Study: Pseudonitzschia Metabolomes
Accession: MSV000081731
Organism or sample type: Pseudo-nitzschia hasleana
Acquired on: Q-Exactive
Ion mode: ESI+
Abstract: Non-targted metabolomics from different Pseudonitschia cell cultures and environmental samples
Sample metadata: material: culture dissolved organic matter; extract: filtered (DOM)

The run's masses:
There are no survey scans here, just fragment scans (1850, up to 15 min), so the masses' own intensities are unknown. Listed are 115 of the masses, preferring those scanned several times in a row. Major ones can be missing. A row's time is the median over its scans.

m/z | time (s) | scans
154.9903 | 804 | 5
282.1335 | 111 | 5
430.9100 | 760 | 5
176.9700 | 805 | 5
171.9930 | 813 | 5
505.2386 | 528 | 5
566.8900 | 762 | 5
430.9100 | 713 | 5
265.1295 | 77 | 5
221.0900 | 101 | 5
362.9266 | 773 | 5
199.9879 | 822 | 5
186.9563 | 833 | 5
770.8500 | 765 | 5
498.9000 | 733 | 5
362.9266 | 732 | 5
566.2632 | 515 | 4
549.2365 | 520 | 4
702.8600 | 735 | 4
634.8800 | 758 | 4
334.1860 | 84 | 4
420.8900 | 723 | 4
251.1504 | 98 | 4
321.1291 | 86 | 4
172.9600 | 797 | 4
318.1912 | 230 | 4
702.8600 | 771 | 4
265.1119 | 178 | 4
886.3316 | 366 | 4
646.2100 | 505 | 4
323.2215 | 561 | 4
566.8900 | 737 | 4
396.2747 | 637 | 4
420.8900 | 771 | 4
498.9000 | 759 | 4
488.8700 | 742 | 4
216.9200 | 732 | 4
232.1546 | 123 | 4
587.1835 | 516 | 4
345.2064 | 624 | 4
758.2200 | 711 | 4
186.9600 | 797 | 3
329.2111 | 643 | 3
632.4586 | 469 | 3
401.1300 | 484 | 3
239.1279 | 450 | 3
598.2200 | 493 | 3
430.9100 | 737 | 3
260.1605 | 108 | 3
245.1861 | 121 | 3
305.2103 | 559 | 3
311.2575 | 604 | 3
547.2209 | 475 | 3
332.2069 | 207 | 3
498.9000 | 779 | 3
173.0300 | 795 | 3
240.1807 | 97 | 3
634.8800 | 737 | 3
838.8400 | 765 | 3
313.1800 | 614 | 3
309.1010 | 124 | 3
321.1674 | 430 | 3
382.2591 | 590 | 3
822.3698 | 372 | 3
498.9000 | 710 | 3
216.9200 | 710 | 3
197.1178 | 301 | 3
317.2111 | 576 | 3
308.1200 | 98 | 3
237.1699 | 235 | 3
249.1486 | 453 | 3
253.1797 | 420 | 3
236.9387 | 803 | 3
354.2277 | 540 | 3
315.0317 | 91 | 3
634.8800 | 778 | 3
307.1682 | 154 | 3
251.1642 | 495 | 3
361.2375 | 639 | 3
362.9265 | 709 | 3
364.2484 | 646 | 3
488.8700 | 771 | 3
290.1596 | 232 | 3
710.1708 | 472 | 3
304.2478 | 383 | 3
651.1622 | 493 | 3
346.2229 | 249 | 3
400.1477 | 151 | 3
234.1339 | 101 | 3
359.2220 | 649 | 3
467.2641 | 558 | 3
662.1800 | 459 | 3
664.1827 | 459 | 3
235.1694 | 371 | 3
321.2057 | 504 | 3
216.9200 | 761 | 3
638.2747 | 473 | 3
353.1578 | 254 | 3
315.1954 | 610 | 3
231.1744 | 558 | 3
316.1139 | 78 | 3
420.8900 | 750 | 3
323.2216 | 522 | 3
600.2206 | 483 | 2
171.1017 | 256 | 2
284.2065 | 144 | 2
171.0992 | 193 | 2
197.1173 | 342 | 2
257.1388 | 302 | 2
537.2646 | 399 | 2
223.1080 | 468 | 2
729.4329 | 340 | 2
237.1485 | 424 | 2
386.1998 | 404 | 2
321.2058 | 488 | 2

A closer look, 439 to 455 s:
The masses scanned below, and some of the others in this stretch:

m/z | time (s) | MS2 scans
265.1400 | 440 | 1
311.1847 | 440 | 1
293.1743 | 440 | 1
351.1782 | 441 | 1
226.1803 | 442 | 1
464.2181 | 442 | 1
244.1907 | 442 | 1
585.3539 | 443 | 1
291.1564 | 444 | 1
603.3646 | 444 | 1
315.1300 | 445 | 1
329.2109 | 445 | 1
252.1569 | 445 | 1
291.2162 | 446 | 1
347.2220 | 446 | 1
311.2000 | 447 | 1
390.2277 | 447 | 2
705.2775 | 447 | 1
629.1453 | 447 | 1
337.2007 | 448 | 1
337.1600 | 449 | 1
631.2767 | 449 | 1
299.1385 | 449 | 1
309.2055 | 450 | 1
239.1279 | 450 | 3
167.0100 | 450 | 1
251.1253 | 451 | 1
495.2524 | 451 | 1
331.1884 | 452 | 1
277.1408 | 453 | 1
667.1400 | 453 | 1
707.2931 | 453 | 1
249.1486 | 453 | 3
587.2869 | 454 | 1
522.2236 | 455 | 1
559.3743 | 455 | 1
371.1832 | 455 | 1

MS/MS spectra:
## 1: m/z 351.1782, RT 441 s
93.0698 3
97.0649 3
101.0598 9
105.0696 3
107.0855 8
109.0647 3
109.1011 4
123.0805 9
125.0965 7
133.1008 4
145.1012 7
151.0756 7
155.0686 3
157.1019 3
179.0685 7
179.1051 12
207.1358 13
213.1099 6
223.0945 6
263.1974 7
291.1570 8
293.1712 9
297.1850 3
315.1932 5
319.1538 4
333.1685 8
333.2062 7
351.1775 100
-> Tentative composition C17H28NaO6+.
Peak assignments: 93.0698 = C7H9+; 97.0649 = C6H9O+; 101.0598 = C5H9O2+; 105.0696 = C8H9+; 107.0855 = C8H11+; 109.0647 = C7H9O+; 109.1011 = C8H13+; 123.0805 = C8H11O+; 125.0965 = C8H13O+; 133.1008 = C10H13+; 145.1012 = C11H13+; 151.0756 = C9H11O2+; 155.0686 = C6H12NaO3+; 157.1019 = C12H13+; 179.0685 = C8H12NaO3+; 179.1051 = C9H16NaO2+; 207.1358 = C11H20NaO2+; 213.1099 = C9H18NaO4+; 223.0945 = C10H16NaO4+; 263.1974 = C15H28NaO2+ loss of C2O4; 291.1570 = C15H24NaO4+ loss of C2H4O2; 333.1685 = C17H26NaO5+ loss of H2O; 351.1775 = precursor

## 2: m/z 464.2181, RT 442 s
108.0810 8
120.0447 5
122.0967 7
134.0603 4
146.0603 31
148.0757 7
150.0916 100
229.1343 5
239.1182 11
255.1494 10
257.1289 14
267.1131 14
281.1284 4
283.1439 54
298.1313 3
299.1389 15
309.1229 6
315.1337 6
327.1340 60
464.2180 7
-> Composition C26H30N3O5+; not identified further. Likely class: Tetrapyrroles and derivatives.
Peak assignments: 108.0810 = C7H10N+; 120.0447 = C7H6NO+; 122.0967 = C8H12N+; 146.0603 = C9H8NO+; 148.0757 = C9H10NO+; 150.0916 = C9H12NO+; 229.1343 = C14H17N2O+; 239.1182 = C15H15N2O+; 255.1494 = C16H19N2O+; 257.1289 = C15H17N2O2+; 267.1131 = C16H15N2O2+; 281.1284 = C17H17N2O2+; 283.1439 = C17H19N2O2+; 299.1389 = C17H19N2O3+; 309.1229 = C18H17N2O3+; 315.1337 = C17H19N2O4+; 327.1340 = C18H19N2O4+; 464.2180 = precursor

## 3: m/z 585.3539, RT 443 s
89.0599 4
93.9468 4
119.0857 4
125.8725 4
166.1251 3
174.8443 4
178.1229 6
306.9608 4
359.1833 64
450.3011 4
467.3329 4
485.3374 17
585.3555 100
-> Tentative composition C33H49N2O7+. A better scan would help confirm this.

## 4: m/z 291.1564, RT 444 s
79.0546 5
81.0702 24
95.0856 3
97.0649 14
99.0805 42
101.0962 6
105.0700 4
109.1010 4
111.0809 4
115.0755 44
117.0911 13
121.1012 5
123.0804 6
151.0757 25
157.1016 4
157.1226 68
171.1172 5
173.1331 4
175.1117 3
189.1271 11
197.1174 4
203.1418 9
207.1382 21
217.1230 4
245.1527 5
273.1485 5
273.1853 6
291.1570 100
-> Ion C15H24NaO4+, likely [M+Na]+ of C15H24O4; structure open.
Peak assignments: 79.0546 = C6H7+; 81.0702 = C6H9+; 97.0649 = C6H9O+; 99.0805 = C6H11O+; 101.0962 = C6H13O+; 105.0700 = C8H9+; 109.1010 = C8H13+; 111.0809 = C7H11O+; 115.0755 = C6H11O2+; 117.0911 = C6H13O2+; 121.1012 = C9H13+; 123.0804 = C8H11O+; 151.0757 = C9H11O2+; 157.1016 = C12H13+; 157.1226 = C9H17O2+; 171.1172 = C13H15+; 173.1331 = C13H17+; 189.1271 = C13H17O+; 197.1174 = C11H17O3+ loss of C4H7NaO; 203.1418 = C12H20NaO+ loss of C3H4O3; 207.1382 = C13H19O2+ loss of C2H5NaO2; 217.1230 = C14H17O2+; 291.1570 = precursor

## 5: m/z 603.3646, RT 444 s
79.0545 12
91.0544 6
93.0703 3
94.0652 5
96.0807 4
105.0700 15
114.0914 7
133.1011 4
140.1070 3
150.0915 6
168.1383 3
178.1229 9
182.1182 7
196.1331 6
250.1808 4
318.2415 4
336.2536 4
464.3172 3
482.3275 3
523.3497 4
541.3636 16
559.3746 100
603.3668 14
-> Tentative composition C33H51N2O8+. Another ion of the same compound would help confirm this.
Peak assignments: 79.0545 = C6H7+; 91.0544 = C7H7+; 94.0652 = C6H8N+; 105.0700 = C8H9+; 114.0914 = C6H12NO+; 133.1011 = C10H13+; 150.0915 = C9H12NO+; 178.1229 = C11H16NO+; 182.1182 = C10H16NO2+; 196.1331 = C11H18NO2+; 250.1808 = C15H24NO2+; 336.2536 = C20H34NO3+; 541.3636 = C32H49N2O5+ loss of CH2O3; 559.3746 = C32H51N2O6+ loss of CO2; 603.3668 = precursor

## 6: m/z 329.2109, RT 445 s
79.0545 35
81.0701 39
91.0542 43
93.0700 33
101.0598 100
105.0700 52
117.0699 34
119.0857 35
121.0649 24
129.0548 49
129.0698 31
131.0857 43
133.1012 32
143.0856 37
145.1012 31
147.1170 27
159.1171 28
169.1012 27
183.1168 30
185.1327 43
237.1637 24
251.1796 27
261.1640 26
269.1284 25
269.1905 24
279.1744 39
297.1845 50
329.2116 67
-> Composition C21H29O3+; not identified further.
Peak assignments: 79.0545 = C6H7+; 81.0701 = C6H9+; 91.0542 = C7H7+; 93.0700 = C7H9+; 101.0598 = C5H9O2+; 105.0700 = C8H9+; 117.0699 = C9H9+; 119.0857 = C9H11+; 121.0649 = C8H9O+; 129.0548 = C6H9O3+; 129.0698 = C10H9+; 131.0857 = C10H11+; 133.1012 = C10H13+; 143.0856 = C11H11+; 145.1012 = C11H13+; 147.1170 = C11H15+; 159.1171 = C12H15+; 169.1012 = C13H13+; 183.1168 = C14H15+; 185.1327 = C14H17+; 237.1637 = C18H21+ loss of C3H8O3; 251.1796 = C19H23+ loss of C2H6O3; 261.1640 = C20H21+; 269.1905 = C19H25O+ loss of C2H4O2; 279.1744 = C20H23O+; 297.1845 = C20H25O2+ loss of CH4O; 329.2116 = precursor

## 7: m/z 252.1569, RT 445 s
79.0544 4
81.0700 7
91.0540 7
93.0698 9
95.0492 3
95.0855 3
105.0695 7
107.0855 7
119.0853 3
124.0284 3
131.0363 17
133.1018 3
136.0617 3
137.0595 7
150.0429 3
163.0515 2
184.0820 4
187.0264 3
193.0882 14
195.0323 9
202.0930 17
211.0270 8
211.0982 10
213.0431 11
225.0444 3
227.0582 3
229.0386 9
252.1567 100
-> Composition C12H23NNaO3+; not identified further. Another ion of the same compound would help confirm this.

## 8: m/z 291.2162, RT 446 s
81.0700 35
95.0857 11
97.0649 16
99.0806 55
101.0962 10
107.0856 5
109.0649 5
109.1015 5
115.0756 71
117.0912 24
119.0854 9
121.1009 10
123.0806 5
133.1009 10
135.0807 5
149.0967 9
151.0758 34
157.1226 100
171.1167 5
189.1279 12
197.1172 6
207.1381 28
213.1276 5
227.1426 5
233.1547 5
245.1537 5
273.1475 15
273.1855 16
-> Ion C15H31O5+, likely [M+H]+ of C15H30O5; structure open.
Peak assignments: 81.0700 = C6H9+; 95.0857 = C7H11+; 97.0649 = C6H9O+; 99.0806 = C6H11O+; 101.0962 = C6H13O+; 107.0856 = C8H11+; 109.0649 = C7H9O+; 109.1015 = C8H13+; 115.0756 = C6H11O2+; 117.0912 = C6H13O2+; 119.0854 = C9H11+; 121.1009 = C9H13+; 123.0806 = C8H11O+; 133.1009 = C10H13+; 135.0807 = C9H11O+; 149.0967 = C10H13O+; 151.0758 = C9H11O2+; 157.1226 = C9H17O2+; 189.1279 = C13H17O+; 207.1381 = C13H19O2+

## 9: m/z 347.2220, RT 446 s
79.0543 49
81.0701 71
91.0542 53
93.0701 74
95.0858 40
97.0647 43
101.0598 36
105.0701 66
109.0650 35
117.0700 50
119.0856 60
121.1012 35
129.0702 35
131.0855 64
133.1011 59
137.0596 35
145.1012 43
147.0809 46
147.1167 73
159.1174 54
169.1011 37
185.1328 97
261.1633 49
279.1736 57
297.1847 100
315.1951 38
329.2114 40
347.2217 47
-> Composition C21H31O4+; not identified further.
Peak assignments: 79.0543 = C6H7+; 81.0701 = C6H9+; 91.0542 = C7H7+; 93.0701 = C7H9+; 95.0858 = C7H11+; 97.0647 = C6H9O+; 101.0598 = C5H9O2+; 105.0701 = C8H9+; 109.0650 = C7H9O+; 117.0700 = C9H9+; 119.0856 = C9H11+; 121.1012 = C9H13+; 129.0702 = C10H9+; 131.0855 = C10H11+; 133.1011 = C10H13+; 137.0596 = C8H9O2+; 145.1012 = C11H13+; 147.0809 = C10H11O+; 147.1167 = C11H15+; 159.1174 = C12H15+; 169.1011 = C13H13+; 185.1328 = C14H17+; 261.1633 = C20H21+; 279.1736 = C20H23O+; 297.1847 = C20H25O2+; 315.1951 = C20H27O3+ loss of CH4O; 329.2114 = C21H29O3+ loss of H2O; 347.2217 = precursor

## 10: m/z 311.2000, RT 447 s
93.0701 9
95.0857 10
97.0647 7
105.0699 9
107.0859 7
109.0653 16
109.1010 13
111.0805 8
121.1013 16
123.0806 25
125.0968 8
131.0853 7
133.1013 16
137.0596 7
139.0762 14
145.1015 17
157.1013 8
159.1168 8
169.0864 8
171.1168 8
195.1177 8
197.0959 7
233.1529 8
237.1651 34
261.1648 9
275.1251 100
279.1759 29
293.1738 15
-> Tentative composition C21H27O2+. Another ion of the same compound would help confirm this.

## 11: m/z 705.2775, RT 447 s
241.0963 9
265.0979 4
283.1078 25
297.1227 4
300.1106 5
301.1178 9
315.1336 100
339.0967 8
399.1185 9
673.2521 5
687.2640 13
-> Ion C36H41N4O11+, likely [M+H]+ of C36H40N4O11; structure open.
Peak assignments: 265.0979 = C16H13N2O2+; 283.1078 = C16H15N2O3+; 297.1227 = C17H17N2O3+; 301.1178 = C16H17N2O4+; 315.1336 = C17H19N2O4+; 339.0967 = C18H15N2O5+; 399.1185 = C20H19N2O7+; 673.2521 = C35H37N4O10+ loss of CH4O; 687.2640 = C36H39N4O10+ loss of H2O

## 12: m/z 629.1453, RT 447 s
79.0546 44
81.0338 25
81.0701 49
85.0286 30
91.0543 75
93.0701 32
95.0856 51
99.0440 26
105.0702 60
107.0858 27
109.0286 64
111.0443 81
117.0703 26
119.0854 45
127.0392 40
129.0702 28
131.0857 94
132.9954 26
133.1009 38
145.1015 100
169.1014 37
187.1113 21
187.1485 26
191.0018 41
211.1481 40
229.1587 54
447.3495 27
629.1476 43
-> Small ions: 169.1014 C13H13+, 145.1015 C11H13+, 133.1009 C10H13+, 131.0857 C10H11+, 129.0702 C10H9+, 127.0392 C6H7O3+, 119.0854 C9H11+, 117.0703 C9H9+, 111.0443 C6H7O2+, 109.0286 C6H5O2+, 107.0858 C8H11+, 105.0702 C8H9+, 99.0440 C5H7O2+, 95.0856 C7H11+, 93.0701 C7H9+, 91.0543 C7H7+, 85.0286 C4H5O2+, 81.0701 C6H9+, 81.0338 C5H5O+, 79.0546 C6H7+. Tentative formulas, best first: C37H25O10+, score 0.29; C21H35NaO18P+, score 0.18. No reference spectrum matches.

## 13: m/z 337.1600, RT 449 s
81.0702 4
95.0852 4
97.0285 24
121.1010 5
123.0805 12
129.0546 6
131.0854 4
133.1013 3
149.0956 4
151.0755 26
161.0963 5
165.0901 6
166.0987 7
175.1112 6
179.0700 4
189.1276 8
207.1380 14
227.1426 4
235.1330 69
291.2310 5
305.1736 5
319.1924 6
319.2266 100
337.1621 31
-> Small ions: 129.0546 C6H9O3+, 123.0805 C8H11O+, 97.0285 C5H5O2+. Formula: undetermined. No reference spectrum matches.

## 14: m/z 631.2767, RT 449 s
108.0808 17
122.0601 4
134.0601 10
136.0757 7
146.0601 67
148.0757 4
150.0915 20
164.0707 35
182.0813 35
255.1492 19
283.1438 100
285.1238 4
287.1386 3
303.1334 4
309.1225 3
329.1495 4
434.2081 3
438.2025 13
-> Ion C34H39N4O8+, likely [M+H]+ of C34H38N4O8; structure open. Likely class: Tetrapyrroles and derivatives.
Peak assignments: 108.0808 = C7H10N+; 122.0601 = C7H8NO+; 134.0601 = C8H8NO+; 136.0757 = C8H10NO+; 146.0601 = C9H8NO+; 150.0915 = C9H12NO+; 164.0707 = C9H10NO2+; 182.0813 = C9H12NO3+; 255.1492 = C16H19N2O+; 283.1438 = C17H19N2O2+; 329.1495 = C18H21N2O4+; 438.2025 = C24H28N3O5+
Candidates for C34H38N4O8 [M+H]+, with the chance of each: Brassica napus non-fluorescent chlorophyll catabolite 3, C=CC1=C(C)C(Cc2[nH]c(C3c4[nH]c(Cc5[nH]c(C=O)c(C)c5CCO)c(C)c4C(=O)C3C(=O)O)c(CCC(=O)O)c2C)NC1=O (0.13); CCc1c(Cc2[nH]c3c(c2C)C(=O)C(C(=O)O)C3c2[nH]c(CC3NC(=O)C(C4CO4)=C3C)c(C)c2CCC(=O)O)[nH]c(C=O)c1C (in silico) (0.11); not listed (0.76)

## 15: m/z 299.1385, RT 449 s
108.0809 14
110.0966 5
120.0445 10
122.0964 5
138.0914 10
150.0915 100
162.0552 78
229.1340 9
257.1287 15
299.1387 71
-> Composition C17H19N2O3+; not identified further. A better scan would help confirm this.
Peak assignments: 108.0809 = C7H10N+; 110.0966 = C7H12N+; 120.0445 = C7H6NO+; 122.0964 = C8H12N+; 138.0914 = C8H12NO+; 150.0915 = C9H12NO+; 162.0552 = C9H8NO2+; 229.1340 = C14H17N2O+ loss of C3H2O2; 257.1287 = C15H17N2O2+ loss of C2H2O; 299.1387 = precursor

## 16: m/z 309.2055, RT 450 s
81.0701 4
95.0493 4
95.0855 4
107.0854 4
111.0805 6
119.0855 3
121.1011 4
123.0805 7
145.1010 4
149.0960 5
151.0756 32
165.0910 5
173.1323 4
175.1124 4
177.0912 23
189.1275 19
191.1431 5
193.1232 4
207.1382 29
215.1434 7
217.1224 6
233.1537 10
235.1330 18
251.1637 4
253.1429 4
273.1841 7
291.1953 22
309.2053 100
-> Composition C18H29O4+; not identified further. A better scan would help confirm this.
Peak assignments: 81.0701 = C6H9+; 95.0493 = C6H7O+; 95.0855 = C7H11+; 107.0854 = C8H11+; 111.0805 = C7H11O+; 119.0855 = C9H11+; 121.1011 = C9H13+; 123.0805 = C8H11O+; 145.1010 = C11H13+; 149.0960 = C10H13O+; 151.0756 = C9H11O2+; 165.0910 = C10H13O2+; 173.1323 = C13H17+; 175.1124 = C12H15O+; 177.0912 = C11H13O2+; 189.1275 = C13H17O+; 191.1431 = C13H19O+; 193.1232 = C12H17O2+; 207.1382 = C13H19O2+; 215.1434 = C15H19O+; 233.1537 = C15H21O2+ loss of C3H8O2; 235.1330 = C14H19O3+ loss of C4H10O; 251.1637 = C15H23O3+ loss of C3H6O; 253.1429 = C14H21O4+ loss of C4H8; 273.1841 = C18H25O2+ loss of 2 H2O; 291.1953 = C18H27O3+ loss of H2O; 309.2053 = precursor

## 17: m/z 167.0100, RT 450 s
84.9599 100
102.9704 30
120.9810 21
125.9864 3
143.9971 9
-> Reads as calcium adduct ion (CaC3H8N2O2Na+).

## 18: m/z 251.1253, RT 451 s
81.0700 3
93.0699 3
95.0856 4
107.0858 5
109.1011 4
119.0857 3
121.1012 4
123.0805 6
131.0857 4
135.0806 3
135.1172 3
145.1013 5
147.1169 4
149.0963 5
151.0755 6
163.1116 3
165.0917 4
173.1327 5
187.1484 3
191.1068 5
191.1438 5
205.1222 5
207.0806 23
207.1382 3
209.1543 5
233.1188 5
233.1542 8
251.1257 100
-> Composition C12H20NaO4+; not identified further. Another ion of the same compound would help confirm this.
Peak assignments: 81.0700 = C6H9+; 93.0699 = C7H9+; 95.0856 = C7H11+; 107.0858 = C8H11+; 109.1011 = C8H13+; 119.0857 = C9H11+; 121.1012 = C9H13+; 123.0805 = C8H11O+; 131.0857 = C10H11+; 135.0806 = C9H11O+; 135.1172 = C10H15+; 145.1013 = C11H13+; 147.1169 = C11H15+; 149.0963 = C10H13O+; 151.0755 = C9H11O2+; 163.1116 = C11H15O+; 165.0917 = C10H13O2+; 191.1068 = C12H15O2+; 251.1257 = precursor

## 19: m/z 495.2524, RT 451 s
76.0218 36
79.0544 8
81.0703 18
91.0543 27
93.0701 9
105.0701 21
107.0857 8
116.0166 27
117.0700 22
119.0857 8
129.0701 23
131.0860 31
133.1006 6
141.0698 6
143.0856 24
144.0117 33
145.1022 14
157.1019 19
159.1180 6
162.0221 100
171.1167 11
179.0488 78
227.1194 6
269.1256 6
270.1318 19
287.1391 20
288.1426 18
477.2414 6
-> Ion C25H39N2O6S+, likely [M+H]+ of C25H38N2O6S; structure open.
Peak assignments: 76.0218 = C2H6NS+; 79.0544 = C6H7+; 81.0703 = C6H9+; 91.0543 = C7H7+; 93.0701 = C7H9+; 105.0701 = C8H9+; 107.0857 = C8H11+; 116.0166 = C4H6NOS+; 117.0700 = C9H9+; 119.0857 = C9H11+; 129.0701 = C10H9+; 131.0860 = C10H11+; 133.1006 = C10H13+; 141.0698 = C11H9+; 143.0856 = C11H11+; 144.0117 = C5H6NO2S+; 145.1022 = C11H13+; 157.1019 = C12H13+; 162.0221 = C5H8NO3S+; 171.1167 = C13H15+; 270.1318 = C17H20NS+; 287.1391 = C16H19N2O3+; 288.1426 = C17H22NOS+; 477.2414 = C25H37N2O5S+ loss of H2O
Candidates for C25H38N2O6S [M+H]+, with the chance of each: Leukotriene d5, CCC=CCC=CCC=CC=CC=CC(SCC(N)C(=O)NCC(=O)O)C(O)CCCC(=O)O (0.18); not listed (0.82)

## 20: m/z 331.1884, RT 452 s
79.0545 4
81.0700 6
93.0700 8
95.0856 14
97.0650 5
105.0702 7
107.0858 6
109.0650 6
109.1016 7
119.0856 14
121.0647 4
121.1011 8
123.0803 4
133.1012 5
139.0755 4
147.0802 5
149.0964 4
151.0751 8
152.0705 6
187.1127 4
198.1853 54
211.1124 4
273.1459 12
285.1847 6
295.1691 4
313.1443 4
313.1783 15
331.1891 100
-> Tentative composition C18H28NaO4+. A better scan would help confirm this.
Peak assignments: 79.0545 = C6H7+; 81.0700 = C6H9+; 93.0700 = C7H9+; 95.0856 = C7H11+; 97.0650 = C6H9O+; 105.0702 = C8H9+; 107.0858 = C8H11+; 109.0650 = C7H9O+; 109.1016 = C8H13+; 119.0856 = C9H11+; 121.0647 = C8H9O+; 121.1011 = C9H13+; 123.0803 = C8H11O+; 133.1012 = C10H13+; 139.0755 = C8H11O2+; 147.0802 = C10H11O+; 149.0964 = C10H13O+; 151.0751 = C9H11O2+; 187.1127 = C13H15O+; 211.1124 = C15H15O+; 273.1459 = C15H22NaO3+ loss of C3H6O; 313.1783 = C18H26NaO3+ loss of H2O; 331.1891 = precursor

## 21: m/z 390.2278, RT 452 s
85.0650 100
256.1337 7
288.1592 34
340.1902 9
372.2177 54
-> Composition C22H32NO5+; not identified further.
Peak assignments: 85.0650 = C5H9O+; 256.1337 = C16H18NO2+; 288.1592 = C17H22NO3+; 340.1902 = C21H26NO3+; 372.2177 = C22H30NO4+ loss of H2O

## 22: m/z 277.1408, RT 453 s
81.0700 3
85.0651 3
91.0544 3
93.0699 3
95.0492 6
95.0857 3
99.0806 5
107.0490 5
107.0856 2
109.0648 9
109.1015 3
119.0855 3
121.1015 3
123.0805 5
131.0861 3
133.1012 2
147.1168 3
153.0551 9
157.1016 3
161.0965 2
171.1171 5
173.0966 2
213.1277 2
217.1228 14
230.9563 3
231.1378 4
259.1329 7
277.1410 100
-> Composition C14H22NaO4+; not identified further. Another ion of the same compound would help confirm this.
Peak assignments: 81.0700 = C6H9+; 85.0651 = C5H9O+; 91.0544 = C7H7+; 93.0699 = C7H9+; 95.0492 = C6H7O+; 95.0857 = C7H11+; 99.0806 = C6H11O+; 107.0490 = C7H7O+; 107.0856 = C8H11+; 109.0648 = C7H9O+; 109.1015 = C8H13+; 119.0855 = C9H11+; 121.1015 = C9H13+; 123.0805 = C8H11O+; 131.0861 = C10H11+; 133.1012 = C10H13+; 147.1168 = C11H15+; 153.0551 = C8H9O3+; 157.1016 = C12H13+; 161.0965 = C11H13O+; 171.1171 = C13H15+; 173.0966 = C12H13O+; 217.1228 = C14H17O2+; 277.1410 = precursor

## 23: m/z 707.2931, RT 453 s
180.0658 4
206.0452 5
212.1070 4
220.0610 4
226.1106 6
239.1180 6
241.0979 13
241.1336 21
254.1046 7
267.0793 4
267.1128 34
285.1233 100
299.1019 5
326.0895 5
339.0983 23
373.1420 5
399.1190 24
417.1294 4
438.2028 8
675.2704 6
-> Tentative composition C36H43N4O11+.
Peak assignments: 180.0658 = C9H10NO3+; 206.0452 = C10H8NO4+; 212.1070 = C14H14NO+; 220.0610 = C11H10NO4+; 239.1180 = C15H15N2O+; 241.0979 = C14H13N2O2+; 241.1336 = C15H17N2O+; 267.1128 = C16H15N2O2+; 285.1233 = C16H17N2O3+; 299.1019 = C16H15N2O4+; 339.0983 = C18H15N2O5+; 399.1190 = C20H19N2O7+; 438.2028 = C24H28N3O5+

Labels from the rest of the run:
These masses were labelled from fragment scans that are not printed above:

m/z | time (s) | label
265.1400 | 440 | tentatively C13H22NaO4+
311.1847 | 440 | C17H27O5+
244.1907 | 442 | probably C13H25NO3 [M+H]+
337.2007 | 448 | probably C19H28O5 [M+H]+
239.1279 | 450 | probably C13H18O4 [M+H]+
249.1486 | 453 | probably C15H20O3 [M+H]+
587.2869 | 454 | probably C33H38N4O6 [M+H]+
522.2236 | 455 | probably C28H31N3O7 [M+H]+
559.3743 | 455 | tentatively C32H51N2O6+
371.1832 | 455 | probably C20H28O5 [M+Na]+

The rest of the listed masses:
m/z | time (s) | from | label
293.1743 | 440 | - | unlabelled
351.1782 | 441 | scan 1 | tentatively C17H28NaO6+
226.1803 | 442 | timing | probably [M+H-H2O]+ of the molecule that gives 244.1907 (C13H25NO3)
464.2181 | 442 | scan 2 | C26H30N3O5+
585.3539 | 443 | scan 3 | tentatively C33H49N2O7+
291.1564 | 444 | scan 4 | probably C15H24O4 [M+Na]+
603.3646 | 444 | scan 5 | tentatively C33H51N2O8+
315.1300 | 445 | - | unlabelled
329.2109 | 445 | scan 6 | C21H29O3+
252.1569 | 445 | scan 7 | probably C12H23NNaO3+
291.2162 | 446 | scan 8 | probably C15H30O5 [M+H]+
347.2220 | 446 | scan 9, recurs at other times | C21H31O4+ (perhaps background, or a peak's tail)
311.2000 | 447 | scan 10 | tentatively C21H27O2+
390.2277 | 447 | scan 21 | C22H32NO5+
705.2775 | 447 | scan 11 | probably C36H40N4O11 [M+H]+
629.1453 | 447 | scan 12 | unlabelled
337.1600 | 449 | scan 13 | unlabelled
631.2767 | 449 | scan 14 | probably C34H38N4O8 [M+H]+
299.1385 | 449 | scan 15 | probably C17H19N2O3+
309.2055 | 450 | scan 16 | probably C18H29O4+
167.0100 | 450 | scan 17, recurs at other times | probably a calcium adduct ion (perhaps background, or a peak's tail)
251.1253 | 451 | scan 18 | probably C12H20NaO4+
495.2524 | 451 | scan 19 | probably C25H38N2O6S [M+H]+
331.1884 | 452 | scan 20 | tentatively C18H28NaO4+
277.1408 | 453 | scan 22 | probably C14H22NaO4+
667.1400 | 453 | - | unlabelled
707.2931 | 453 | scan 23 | tentatively C36H43N4O11+

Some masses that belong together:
- At 442 s, 2 masses probably come from one molecule, C13H25NO3: 244.1907 [M+H]+ and 226.1803 [M+H-H2O]+.